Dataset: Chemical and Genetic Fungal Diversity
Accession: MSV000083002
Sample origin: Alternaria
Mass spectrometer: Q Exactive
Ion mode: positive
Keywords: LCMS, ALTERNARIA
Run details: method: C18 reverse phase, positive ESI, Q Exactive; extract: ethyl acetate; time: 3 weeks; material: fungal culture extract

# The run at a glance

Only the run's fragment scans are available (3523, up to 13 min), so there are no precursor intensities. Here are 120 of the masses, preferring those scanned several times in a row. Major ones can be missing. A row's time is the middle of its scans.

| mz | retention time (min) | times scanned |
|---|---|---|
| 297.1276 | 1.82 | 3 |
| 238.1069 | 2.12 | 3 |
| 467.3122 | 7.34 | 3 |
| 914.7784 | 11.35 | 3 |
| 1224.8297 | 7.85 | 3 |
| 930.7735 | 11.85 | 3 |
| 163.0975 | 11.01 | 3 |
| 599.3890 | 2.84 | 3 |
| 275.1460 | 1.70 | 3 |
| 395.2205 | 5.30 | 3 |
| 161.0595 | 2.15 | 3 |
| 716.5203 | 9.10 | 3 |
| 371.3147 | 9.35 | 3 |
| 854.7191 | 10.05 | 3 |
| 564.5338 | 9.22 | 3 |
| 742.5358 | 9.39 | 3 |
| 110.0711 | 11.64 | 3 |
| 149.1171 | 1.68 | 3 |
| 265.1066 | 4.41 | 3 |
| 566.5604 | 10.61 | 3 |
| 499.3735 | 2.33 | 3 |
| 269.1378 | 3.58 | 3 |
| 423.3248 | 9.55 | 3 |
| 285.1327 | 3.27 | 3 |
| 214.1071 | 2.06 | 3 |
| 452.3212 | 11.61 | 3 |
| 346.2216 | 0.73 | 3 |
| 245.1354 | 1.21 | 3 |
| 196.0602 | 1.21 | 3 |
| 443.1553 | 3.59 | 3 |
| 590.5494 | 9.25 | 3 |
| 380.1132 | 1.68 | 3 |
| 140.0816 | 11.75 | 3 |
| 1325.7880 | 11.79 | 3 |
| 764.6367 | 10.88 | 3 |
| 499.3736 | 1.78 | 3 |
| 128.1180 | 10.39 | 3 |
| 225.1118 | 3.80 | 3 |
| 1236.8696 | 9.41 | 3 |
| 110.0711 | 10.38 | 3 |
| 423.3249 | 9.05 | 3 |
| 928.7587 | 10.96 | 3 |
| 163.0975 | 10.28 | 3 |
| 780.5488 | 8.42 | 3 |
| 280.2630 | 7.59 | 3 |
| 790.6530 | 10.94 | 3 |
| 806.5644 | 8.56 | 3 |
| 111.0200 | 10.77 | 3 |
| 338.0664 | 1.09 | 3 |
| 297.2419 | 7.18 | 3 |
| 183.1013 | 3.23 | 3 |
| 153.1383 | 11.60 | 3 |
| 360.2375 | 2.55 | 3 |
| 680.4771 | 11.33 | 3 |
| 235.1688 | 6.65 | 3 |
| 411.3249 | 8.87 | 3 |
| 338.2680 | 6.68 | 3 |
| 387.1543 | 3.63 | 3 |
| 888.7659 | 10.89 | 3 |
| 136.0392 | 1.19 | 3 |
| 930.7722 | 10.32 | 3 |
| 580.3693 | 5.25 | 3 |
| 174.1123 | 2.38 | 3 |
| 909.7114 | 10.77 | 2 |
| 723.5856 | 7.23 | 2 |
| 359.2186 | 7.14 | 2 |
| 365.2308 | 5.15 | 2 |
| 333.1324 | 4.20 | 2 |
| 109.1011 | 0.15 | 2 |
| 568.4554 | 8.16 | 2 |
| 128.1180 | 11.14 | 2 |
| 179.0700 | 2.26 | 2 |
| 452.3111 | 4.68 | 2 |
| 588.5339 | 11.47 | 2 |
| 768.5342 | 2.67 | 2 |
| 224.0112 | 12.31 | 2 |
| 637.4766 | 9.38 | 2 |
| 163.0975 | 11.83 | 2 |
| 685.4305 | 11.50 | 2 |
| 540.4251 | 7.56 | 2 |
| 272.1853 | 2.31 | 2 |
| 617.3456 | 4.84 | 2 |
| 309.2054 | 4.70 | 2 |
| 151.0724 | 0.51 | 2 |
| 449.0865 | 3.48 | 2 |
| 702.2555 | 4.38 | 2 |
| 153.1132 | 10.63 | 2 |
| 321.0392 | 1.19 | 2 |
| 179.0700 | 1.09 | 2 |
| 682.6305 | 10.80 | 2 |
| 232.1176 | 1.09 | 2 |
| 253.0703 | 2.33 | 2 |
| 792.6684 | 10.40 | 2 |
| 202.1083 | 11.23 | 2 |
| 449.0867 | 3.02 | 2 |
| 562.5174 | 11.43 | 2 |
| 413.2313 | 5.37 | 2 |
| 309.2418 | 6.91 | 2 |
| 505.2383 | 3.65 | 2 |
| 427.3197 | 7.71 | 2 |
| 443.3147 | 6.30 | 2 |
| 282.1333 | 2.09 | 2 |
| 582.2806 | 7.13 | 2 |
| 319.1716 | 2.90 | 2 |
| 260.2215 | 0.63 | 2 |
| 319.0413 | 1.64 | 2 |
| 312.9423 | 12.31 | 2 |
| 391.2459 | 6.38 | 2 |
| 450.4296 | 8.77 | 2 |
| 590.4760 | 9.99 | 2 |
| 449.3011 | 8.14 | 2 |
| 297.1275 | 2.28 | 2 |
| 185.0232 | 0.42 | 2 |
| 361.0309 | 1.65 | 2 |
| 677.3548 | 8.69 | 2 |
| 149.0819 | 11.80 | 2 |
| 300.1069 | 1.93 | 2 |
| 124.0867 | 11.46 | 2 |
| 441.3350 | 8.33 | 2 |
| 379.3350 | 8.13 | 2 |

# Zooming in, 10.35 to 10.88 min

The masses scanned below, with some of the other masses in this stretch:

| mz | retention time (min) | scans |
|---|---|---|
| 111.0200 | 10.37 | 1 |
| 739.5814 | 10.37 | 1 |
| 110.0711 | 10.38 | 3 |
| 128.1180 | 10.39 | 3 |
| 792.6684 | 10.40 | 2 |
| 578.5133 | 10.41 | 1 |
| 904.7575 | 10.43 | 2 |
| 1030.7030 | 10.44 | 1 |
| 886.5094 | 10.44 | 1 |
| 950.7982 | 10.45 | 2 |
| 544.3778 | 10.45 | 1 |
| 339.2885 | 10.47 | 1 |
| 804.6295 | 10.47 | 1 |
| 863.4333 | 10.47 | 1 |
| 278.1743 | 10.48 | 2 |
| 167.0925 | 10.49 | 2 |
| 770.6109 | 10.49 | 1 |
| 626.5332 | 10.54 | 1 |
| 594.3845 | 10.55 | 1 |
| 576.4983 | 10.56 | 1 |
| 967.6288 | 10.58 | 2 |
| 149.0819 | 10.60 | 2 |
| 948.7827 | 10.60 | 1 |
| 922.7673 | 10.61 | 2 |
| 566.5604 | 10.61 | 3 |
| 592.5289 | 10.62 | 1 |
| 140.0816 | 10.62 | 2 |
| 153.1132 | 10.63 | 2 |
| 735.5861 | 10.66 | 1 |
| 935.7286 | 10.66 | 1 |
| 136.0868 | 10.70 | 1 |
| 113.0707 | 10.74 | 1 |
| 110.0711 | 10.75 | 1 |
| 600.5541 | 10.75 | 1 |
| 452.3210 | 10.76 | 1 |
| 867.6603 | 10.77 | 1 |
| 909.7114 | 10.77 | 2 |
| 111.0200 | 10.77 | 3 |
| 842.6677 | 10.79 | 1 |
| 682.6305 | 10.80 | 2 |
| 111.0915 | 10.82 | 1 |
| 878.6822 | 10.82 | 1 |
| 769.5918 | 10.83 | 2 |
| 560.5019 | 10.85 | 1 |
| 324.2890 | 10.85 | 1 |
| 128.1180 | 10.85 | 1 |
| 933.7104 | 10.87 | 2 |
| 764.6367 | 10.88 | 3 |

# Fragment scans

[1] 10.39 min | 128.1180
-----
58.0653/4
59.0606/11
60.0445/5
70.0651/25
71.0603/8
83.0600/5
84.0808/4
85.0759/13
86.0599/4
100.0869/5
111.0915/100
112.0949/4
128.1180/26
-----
Ion formula C6H14N3+; adduct and structure open. Confidence 1.00.
Peaks:
  128.1180 C6H14N3+ precursor
  111.0915 C6H11N2+ loss of NH3
  100.0869 C4H10N3+ loss of C2H4
  85.0759 C4H9N2+ loss of C2H5N
  83.0600 C4H7N2+ loss of C2H7N
  71.0603 C3H7N2+ loss of C3H7N
  70.0651 C4H8N+ loss of C2H6N2
  59.0606 C2H7N2+ loss of C4H7N
  58.0653 C3H8N+ loss of C3H6N2
Ranked candidates for C6H13N3 [M+H]+:
  2-(2-methyl-4,5-dihydroimidazol-1-yl)ethanamine, CC1=NCCN1CCN (0.10)
  other (0.90)

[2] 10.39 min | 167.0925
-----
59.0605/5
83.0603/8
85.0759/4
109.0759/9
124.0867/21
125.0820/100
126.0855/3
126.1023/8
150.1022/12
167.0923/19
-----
C7H11N4O+; most likely C7H10N4O as [M+H]+. No structure assigned. Confidence 0.95.
Peaks:
  167.0923 C7H11N4O+ precursor
  125.0820 C5H9N4+ loss of C2H2O
  124.0867 C6H10N3+ loss of HNCO
  109.0759 C6H9N2+ loss of CH2N2O
  85.0759 C4H9N2+ loss of C3H2N2O
  83.0603 C4H7N2+ loss of C3H4N2O
  59.0605 C2H7N2+ loss of C5H4N2O
Ranked candidates for C7H10N4O [M+H]+:
  CC(=O)Nc1nc(C)nc(C)n1 (in silico) (0.06)
  CC(=O)Nc1nnc(C)c(C)n1 (in silico) (0.05)
  N-[6-(methylamino)pyrimidin-4-yl]acetamide, CNc1cc(NC(C)=O)ncn1 (0.04)
  other (0.85)

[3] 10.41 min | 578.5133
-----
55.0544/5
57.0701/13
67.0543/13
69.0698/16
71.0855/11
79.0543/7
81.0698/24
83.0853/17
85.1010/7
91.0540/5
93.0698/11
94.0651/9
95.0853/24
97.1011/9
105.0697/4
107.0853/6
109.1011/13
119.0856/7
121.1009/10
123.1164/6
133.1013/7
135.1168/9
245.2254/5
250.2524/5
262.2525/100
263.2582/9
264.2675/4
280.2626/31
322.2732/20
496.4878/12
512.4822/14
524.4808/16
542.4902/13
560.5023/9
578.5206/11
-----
Ion formula C36H68NO4+; adduct and structure open. Confidence 1.00.
Peaks:
  560.5023 C36H66NO3+ loss of H2O
  524.4808 C36H62NO+ loss of 3 H2O
  512.4822 C35H62NO+
  496.4878 C35H62N+
  322.2732 C20H36NO2+
  280.2626 C18H34NO+
  262.2525 C18H32N+
  250.2524 C17H32N+
  245.2254 C18H29+
  135.1168 C10H15+
  133.1013 C10H13+
  123.1164 C9H15+
  121.1009 C9H13+
  119.0856 C9H11+
  109.1011 C8H13+
  107.0853 C8H11+
  105.0697 C8H9+
  97.1011 C7H13+
  95.0853 C7H11+
  94.0651 C6H8N+
  93.0698 C7H9+
  91.0540 C7H7+
  85.1010 C6H13+
  83.0853 C6H11+
  81.0698 C6H9+
  79.0543 C6H7+
  71.0855 C5H11+
  69.0698 C5H9+
  67.0543 C5H7+
  57.0701 C4H9+
  55.0544 C4H7+

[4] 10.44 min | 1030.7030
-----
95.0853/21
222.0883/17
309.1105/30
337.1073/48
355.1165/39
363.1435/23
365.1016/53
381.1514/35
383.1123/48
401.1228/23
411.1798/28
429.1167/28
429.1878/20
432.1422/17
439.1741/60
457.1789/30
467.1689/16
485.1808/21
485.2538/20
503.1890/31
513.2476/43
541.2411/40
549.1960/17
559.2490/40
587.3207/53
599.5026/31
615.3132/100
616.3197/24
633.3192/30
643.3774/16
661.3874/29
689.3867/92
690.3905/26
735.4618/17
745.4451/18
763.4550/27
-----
Small ions: 95.0853 C7H11+. Formula: undetermined. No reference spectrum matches.

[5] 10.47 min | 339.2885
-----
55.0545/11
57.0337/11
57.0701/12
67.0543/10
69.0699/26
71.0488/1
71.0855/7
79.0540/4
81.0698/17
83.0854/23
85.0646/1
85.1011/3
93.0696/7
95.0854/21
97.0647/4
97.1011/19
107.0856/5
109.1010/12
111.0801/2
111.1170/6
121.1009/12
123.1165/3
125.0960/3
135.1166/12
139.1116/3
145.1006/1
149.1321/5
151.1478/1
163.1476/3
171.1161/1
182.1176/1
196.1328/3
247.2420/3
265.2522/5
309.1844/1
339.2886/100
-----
Ion formula C21H39O3+; adduct and structure open. Confidence 1.00.
Peaks:
  339.2886 C21H39O3+ precursor
  265.2522 C18H33O+ loss of C3H6O2
  247.2420 C18H31+ loss of C3H8O3
  171.1161 C13H15+
  163.1476 C12H19+ loss of C9H20O3
  151.1478 C11H19+ loss of C10H20O3
  149.1321 C11H17+ loss of C10H22O3
  139.1116 C9H15O+
  135.1166 C10H15+
  125.0960 C8H13O+
  123.1165 C9H15+
  121.1009 C9H13+
  111.1170 C8H15+
  111.0801 C7H11O+
  109.1010 C8H13+
  107.0856 C8H11+
  97.1011 C7H13+
  97.0647 C6H9O+
  95.0854 C7H11+
  93.0696 C7H9+
  85.1011 C6H13+
  85.0646 C5H9O+
  83.0854 C6H11+
  81.0698 C6H9+
  79.0540 C6H7+
  71.0855 C5H11+
  71.0488 C4H7O+
  69.0699 C5H9+
  67.0543 C5H7+
  57.0701 C4H9+
  57.0337 C3H5O+
  55.0545 C4H7+

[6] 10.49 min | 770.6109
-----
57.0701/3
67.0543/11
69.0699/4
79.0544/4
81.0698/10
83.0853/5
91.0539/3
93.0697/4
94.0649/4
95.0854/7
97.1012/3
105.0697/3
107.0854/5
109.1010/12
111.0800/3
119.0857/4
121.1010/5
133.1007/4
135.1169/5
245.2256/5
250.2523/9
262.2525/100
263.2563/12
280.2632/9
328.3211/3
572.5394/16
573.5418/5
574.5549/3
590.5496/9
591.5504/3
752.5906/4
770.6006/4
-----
C44H84NO9+; most likely C44H83NO9 as [M+H]+. No structure assigned. Confidence 0.99.
Peaks:
  590.5496 C38H72NO3+ loss of C6H12O6
  572.5394 C38H70NO2+ loss of C6H14O7
  280.2632 C18H34NO+
  262.2525 C18H32N+
  250.2523 C17H32N+
  245.2256 C18H29+
  135.1169 C10H15+
  121.1010 C9H13+
  119.0857 C9H11+
  109.1010 C8H13+
  107.0854 C8H11+
  95.0854 C7H11+
  94.0649 C6H8N+
  93.0697 C7H9+
  83.0853 C6H11+
  81.0698 C6H9+
  69.0699 C5H9+
  67.0543 C5H7+

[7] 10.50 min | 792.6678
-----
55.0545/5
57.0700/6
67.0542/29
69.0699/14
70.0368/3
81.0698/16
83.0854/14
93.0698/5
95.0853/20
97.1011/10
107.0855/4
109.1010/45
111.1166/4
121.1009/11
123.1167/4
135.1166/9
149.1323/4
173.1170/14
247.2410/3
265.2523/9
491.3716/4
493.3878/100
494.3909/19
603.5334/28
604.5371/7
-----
Tentative composition C48H90NO7+.
Peaks:
  603.5334 C39H71O4+ loss of C9H19NO3
  493.3878 C30H53O5+
  265.2523 C18H33O+
  173.1170 C9H17O3+
  149.1323 C11H17+
  135.1166 C10H15+
  121.1009 C9H13+
  111.1166 C8H15+
  109.1010 C8H13+
  97.1011 C7H13+
  95.0853 C7H11+
  93.0698 C7H9+
  83.0854 C6H11+
  81.0698 C6H9+
  69.0699 C5H9+
  67.0542 C5H7+
  57.0700 C4H9+
  55.0545 C4H7+

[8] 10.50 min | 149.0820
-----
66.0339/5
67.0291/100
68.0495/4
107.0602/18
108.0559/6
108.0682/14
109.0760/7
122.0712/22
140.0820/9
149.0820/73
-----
Ion formula C7H9N4+; adduct and structure open. Confidence 1.00.
Peaks:
  149.0820 C7H9N4+ precursor
  122.0712 C6H8N3+ loss of HCN
  109.0760 C6H9N2+ loss of CN2
  108.0682 C6H8N2+•
  108.0559 C5H6N3+ loss of C2H3N
  107.0602 C6H7N2+ loss of CH2N2
  67.0291 C3H3N2+ loss of C4H6N2
  66.0339 C4H4N+ loss of C3H5N3

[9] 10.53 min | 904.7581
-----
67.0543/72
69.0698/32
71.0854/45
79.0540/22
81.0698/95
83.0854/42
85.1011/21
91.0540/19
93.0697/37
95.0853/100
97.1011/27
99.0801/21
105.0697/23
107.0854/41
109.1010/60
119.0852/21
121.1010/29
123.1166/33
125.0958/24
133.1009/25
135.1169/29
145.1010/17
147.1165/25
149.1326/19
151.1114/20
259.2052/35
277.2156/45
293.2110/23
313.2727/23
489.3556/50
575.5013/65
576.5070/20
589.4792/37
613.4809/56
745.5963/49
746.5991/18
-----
Tentative composition C55H102NO8+.
Peaks:
  745.5963 C46H81O7+ loss of C9H21NO
  575.5013 C37H67O4+
  489.3556 C30H49O5+
  313.2727 C19H37O3+
  293.2110 C18H29O3+
  277.2156 C18H29O2+
  259.2052 C18H27O+
  151.1114 C10H15O+
  149.1326 C11H17+
  147.1165 C11H15+
  145.1010 C11H13+
  135.1169 C10H15+
  133.1009 C10H13+
  125.0958 C8H13O+
  123.1166 C9H15+
  121.1010 C9H13+
  119.0852 C9H11+
  109.1010 C8H13+
  107.0854 C8H11+
  105.0697 C8H9+
  99.0801 C6H11O+
  97.1011 C7H13+
  95.0853 C7H11+
  93.0697 C7H9+
  91.0540 C7H7+
  85.1011 C6H13+
  83.0854 C6H11+
  81.0698 C6H9+
  79.0540 C6H7+
  71.0854 C5H11+
  69.0698 C5H9+
  67.0543 C5H7+

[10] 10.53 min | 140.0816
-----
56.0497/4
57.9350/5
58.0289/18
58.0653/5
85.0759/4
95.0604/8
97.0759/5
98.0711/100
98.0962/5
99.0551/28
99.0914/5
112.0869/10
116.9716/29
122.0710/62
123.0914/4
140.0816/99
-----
C6H10N3O+; most likely C6H9N3O as [M+H]+. No structure assigned. Confidence 0.85.
Peaks:
  140.0816 C6H10N3O+ precursor
  122.0710 C6H8N3+ loss of H2O
  112.0869 C5H10N3+ loss of CO
  99.0551 C4H7N2O+ loss of C2H3N
  98.0711 C4H8N3+ loss of C2H2O
  97.0759 C5H9N2+ loss of HNCO
  95.0604 C5H7N2+ loss of CH3NO
  85.0759 C4H9N2+ loss of C2HNO
  58.0653 C3H8N+ loss of C3H2N2O
  58.0289 C2H4NO+ loss of C4H6N2
  56.0497 C3H6N+ loss of C3H4N2O

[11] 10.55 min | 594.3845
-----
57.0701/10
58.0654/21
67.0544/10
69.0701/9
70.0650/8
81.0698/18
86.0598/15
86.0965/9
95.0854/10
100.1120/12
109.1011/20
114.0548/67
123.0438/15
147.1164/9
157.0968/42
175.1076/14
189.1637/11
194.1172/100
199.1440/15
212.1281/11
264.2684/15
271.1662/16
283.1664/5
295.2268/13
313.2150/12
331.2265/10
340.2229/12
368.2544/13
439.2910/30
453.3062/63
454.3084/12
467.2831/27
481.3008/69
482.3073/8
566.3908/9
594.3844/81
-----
C30H52N5O7+; most likely C30H51N5O7 as [M+H]+. No structure assigned. Confidence 0.97.
Peaks:
  594.3844 C30H52N5O7+ precursor
  566.3908 C29H52N5O6+ loss of CO
  481.3008 C24H41N4O6+ loss of C6H11NO
  453.3062 C23H41N4O5+ loss of C7H11NO2
  439.2910 C22H39N4O5+ loss of C8H13NO2
  368.2544 C19H34N3O4+
  340.2229 C17H30N3O4+
  331.2265 C21H31O3+
  313.2150 C21H29O2+
  295.2268 C18H31O3+
  264.2684 C18H34N+
  212.1281 C11H18NO3+
  199.1440 C10H19N2O2+
  194.1172 C11H16NO2+
  189.1637 C14H21+
  175.1076 C7H15N2O3+
  157.0968 C7H13N2O2+
  147.1164 C11H15+
  123.0438 C7H7O2+
  114.0548 C5H8NO2+
  109.1011 C8H13+
  100.1120 C6H14N+
  95.0854 C7H11+
  86.0965 C5H12N+
  86.0598 C4H8NO+
  81.0698 C6H9+
  70.0650 C4H8N+
  69.0701 C5H9+
  67.0544 C5H7+
  58.0654 C3H8N+
  57.0701 C4H9+

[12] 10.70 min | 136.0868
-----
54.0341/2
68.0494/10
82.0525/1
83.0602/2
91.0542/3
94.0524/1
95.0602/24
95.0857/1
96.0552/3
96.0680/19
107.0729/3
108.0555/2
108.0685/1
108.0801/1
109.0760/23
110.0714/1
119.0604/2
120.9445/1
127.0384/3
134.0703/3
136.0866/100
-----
Ion formula C7H10N3+; adduct and structure open. Confidence 1.00.
Peaks:
  136.0866 C7H10N3+ precursor
  119.0604 C7H7N2+ loss of NH3
  110.0714 C5H8N3+ loss of C2H2
  109.0760 C6H9N2+ loss of HCN
  108.0555 C5H6N3+ loss of C2H4
  96.0552 C4H6N3+ loss of C3H4
  95.0602 C5H7N2+ loss of C2H3N
  83.0602 C4H7N2+ loss of C3H3N
  68.0494 C4H6N+ loss of C3H4N2
  54.0341 C3H4N+ loss of C4H6N2

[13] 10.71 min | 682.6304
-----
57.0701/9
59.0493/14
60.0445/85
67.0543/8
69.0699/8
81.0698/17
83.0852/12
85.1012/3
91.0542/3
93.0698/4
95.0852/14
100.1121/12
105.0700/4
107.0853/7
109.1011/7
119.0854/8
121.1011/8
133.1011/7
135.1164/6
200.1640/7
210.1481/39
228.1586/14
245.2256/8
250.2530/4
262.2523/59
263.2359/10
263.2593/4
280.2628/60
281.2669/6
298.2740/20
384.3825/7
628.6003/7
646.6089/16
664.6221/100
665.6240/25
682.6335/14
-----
C42H84NO5+; most likely C42H83NO5 as [M+H]+. No structure assigned. Confidence 0.99.
Peaks:
  682.6335 C42H84NO5+ precursor
  664.6221 C42H82NO4+ loss of H2O
  628.6003 C42H78NO2+ loss of 3 H2O
  384.3825 C24H50NO2+
  298.2740 C18H36NO2+
  280.2628 C18H34NO+
  263.2359 C18H31O+
  262.2523 C18H32N+
  245.2256 C18H29+
  228.1586 C12H22NO3+
  210.1481 C12H20NO2+
  200.1640 C11H22NO2+
  135.1164 C10H15+
  133.1011 C10H13+
  121.1011 C9H13+
  119.0854 C9H11+
  109.1011 C8H13+
  107.0853 C8H11+
  100.1121 C6H14N+
  95.0852 C7H11+
  83.0852 C6H11+
  81.0698 C6H9+
  69.0699 C5H9+
  67.0543 C5H7+
  60.0445 C2H6NO+
  59.0493 C3H7O+
  57.0701 C4H9+

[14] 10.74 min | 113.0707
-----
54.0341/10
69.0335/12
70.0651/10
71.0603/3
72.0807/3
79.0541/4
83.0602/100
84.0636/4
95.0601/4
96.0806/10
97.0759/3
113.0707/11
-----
C5H9N2O+; most likely C5H8N2O as [M+H]+. No structure assigned. Confidence 0.92.
Peaks:
  113.0707 C5H9N2O+ precursor
  95.0601 C5H7N2+ loss of H2O
  83.0602 C4H7N2+ loss of CH2O
  70.0651 C4H8N+ loss of HNCO
  69.0335 C4H5O+ loss of CH4N2
  54.0341 C3H4N+ loss of C2H5NO
Ranked candidates for C5H8N2O [M+H]+:
  2H-pyrimidin-1-ylmethanol, OCN1C=CC=NC1 (0.28)
  other (0.72)

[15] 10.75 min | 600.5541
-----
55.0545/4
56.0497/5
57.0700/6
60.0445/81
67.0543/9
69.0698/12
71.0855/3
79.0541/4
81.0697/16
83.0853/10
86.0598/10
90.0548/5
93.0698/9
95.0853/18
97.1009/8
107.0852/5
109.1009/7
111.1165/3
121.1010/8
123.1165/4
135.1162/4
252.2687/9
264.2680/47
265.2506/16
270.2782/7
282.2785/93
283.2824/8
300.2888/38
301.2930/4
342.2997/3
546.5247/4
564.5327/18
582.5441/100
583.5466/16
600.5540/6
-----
C36H74NO5+; most likely C36H73NO5 as [M+H]+. No structure assigned. Confidence 0.99.
Peaks:
  600.5540 C36H74NO5+ precursor
  582.5441 C36H72NO4+ loss of H2O
  564.5327 C36H70NO3+ loss of 2 H2O
  300.2888 C18H38NO2+
  282.2785 C18H36NO+
  270.2782 C17H36NO+
  264.2680 C18H34N+
  252.2687 C17H34N+
  121.1010 C9H13+
  109.1009 C8H13+
  107.0852 C8H11+
  97.1009 C7H13+
  95.0853 C7H11+
  93.0698 C7H9+
  90.0548 C3H8NO2+
  86.0598 C4H8NO+
  83.0853 C6H11+
  81.0697 C6H9+
  69.0698 C5H9+
  67.0543 C5H7+
  60.0445 C2H6NO+
  57.0700 C4H9+
  56.0497 C3H6N+
  55.0545 C4H7+

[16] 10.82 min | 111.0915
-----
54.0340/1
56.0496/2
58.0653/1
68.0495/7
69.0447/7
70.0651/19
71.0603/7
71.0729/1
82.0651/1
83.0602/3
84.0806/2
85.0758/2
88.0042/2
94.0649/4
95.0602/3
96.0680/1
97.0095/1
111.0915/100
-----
Ion formula C6H11N2+; adduct and structure open. Confidence 1.00.
Peaks:
  111.0915 C6H11N2+ precursor
  95.0602 C5H7N2+ loss of CH4
  94.0649 C6H8N+ loss of NH3
  85.0758 C4H9N2+ loss of C2H2
  84.0806 C5H10N+ loss of HCN
  83.0602 C4H7N2+ loss of C2H4
  82.0651 C5H8N+ loss of CH3N
  71.0603 C3H7N2+ loss of C3H4
  70.0651 C4H8N+ loss of C2H3N
  69.0447 C3H5N2+ loss of C3H6
  68.0495 C4H6N+ loss of C2H5N
  58.0653 C3H8N+ loss of C3H3N
  56.0496 C3H6N+ loss of C3H5N
  54.0340 C3H4N+ loss of C3H7N

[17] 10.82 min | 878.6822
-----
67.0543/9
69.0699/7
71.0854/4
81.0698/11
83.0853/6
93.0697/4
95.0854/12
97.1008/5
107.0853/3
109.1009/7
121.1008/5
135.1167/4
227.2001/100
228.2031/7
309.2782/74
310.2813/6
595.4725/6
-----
Small ions: 121.1008 C9H13+, 109.1009 C8H13+, 95.0854 C7H11+, 83.0853 C6H11+, 81.0698 C6H9+, 69.0699 C5H9+, 67.0543 C5H7+. Formula: undetermined. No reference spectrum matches.

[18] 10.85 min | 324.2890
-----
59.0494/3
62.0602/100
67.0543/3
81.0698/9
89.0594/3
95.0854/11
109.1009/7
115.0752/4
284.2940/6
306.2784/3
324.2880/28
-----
Ion formula C20H38NO2+; adduct and structure open. Confidence 1.00. Likely class: Organonitrogen compounds.
Peaks:
  324.2880 C20H38NO2+ precursor
  109.1009 C8H13+
  95.0854 C7H11+
  81.0698 C6H9+
  62.0602 C2H8NO+

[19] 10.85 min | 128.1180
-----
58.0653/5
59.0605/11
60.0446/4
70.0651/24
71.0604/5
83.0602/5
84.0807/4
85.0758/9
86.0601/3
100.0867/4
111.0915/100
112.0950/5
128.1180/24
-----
Ion formula C6H14N3+; adduct and structure open. Confidence 1.00.
Peaks:
  128.1180 C6H14N3+ precursor
  111.0915 C6H11N2+ loss of NH3
  85.0758 C4H9N2+ loss of C2H5N
  83.0602 C4H7N2+ loss of C2H7N
  71.0604 C3H7N2+ loss of C3H7N
  70.0651 C4H8N+ loss of C2H6N2
  59.0605 C2H7N2+ loss of C4H7N
  58.0653 C3H8N+ loss of C3H6N2
Ranked candidates for C6H13N3 [M+H]+:
  2-(2-methyl-4,5-dihydroimidazol-1-yl)ethanamine, CC1=NCCN1CCN (0.10)
  other (0.90)

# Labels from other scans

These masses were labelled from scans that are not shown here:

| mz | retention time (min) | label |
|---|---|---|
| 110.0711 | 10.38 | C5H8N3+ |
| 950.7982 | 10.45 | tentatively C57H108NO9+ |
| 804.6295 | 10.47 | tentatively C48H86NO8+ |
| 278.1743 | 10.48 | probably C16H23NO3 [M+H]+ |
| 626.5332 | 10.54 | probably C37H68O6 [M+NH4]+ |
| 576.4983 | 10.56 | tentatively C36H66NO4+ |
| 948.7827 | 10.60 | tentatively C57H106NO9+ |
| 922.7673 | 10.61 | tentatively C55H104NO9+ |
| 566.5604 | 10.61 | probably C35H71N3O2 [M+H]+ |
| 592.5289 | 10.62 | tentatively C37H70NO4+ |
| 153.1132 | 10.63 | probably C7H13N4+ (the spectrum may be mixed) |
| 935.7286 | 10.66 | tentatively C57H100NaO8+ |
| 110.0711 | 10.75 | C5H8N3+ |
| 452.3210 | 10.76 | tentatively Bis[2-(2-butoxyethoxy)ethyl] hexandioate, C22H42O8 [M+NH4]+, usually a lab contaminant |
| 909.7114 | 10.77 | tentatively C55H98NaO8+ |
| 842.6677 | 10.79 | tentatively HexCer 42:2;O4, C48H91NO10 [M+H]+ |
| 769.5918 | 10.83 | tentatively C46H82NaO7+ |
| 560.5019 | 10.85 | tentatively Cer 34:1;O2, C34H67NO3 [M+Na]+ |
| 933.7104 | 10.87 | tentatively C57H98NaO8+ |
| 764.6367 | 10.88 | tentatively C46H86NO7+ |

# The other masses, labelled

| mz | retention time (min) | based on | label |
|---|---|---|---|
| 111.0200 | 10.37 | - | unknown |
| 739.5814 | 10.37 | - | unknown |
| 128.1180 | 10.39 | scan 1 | C6H14N3+ |
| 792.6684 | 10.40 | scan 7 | tentatively C48H90NO7+ |
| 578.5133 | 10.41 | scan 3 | C36H68NO4+ |
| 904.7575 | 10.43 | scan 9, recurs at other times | tentatively C55H102NO8+ (perhaps background, or a peak's tail) |
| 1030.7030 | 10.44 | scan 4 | unknown |
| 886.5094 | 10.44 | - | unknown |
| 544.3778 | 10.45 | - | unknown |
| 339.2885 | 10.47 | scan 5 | C21H39O3+ |
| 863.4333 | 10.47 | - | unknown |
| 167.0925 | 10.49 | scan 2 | probably C7H10N4O [M+H]+ |
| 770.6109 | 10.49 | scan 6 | probably C44H83NO9 [M+H]+ |
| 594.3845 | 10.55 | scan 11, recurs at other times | probably C30H51N5O7 [M+H]+ (perhaps background, or a peak's tail) |
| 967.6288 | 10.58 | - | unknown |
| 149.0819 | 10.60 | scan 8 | C7H9N4+ |
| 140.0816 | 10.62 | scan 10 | probably C6H9N3O [M+H]+ |
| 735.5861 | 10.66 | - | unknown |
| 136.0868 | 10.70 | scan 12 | C7H10N3+ |
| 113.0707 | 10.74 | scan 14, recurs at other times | probably C5H8N2O [M+H]+ (perhaps background, or a peak's tail) |
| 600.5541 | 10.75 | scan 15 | probably C36H73NO5 [M+H]+ |
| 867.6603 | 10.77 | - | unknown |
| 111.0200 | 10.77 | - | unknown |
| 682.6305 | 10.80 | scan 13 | probably C42H83NO5 [M+H]+ |
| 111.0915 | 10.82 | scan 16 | C6H11N2+ |
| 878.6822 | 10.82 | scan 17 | unknown |
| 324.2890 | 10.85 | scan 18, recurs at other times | C20H38NO2+ (perhaps background, or a peak's tail) |
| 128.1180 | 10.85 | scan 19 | C6H14N3+ |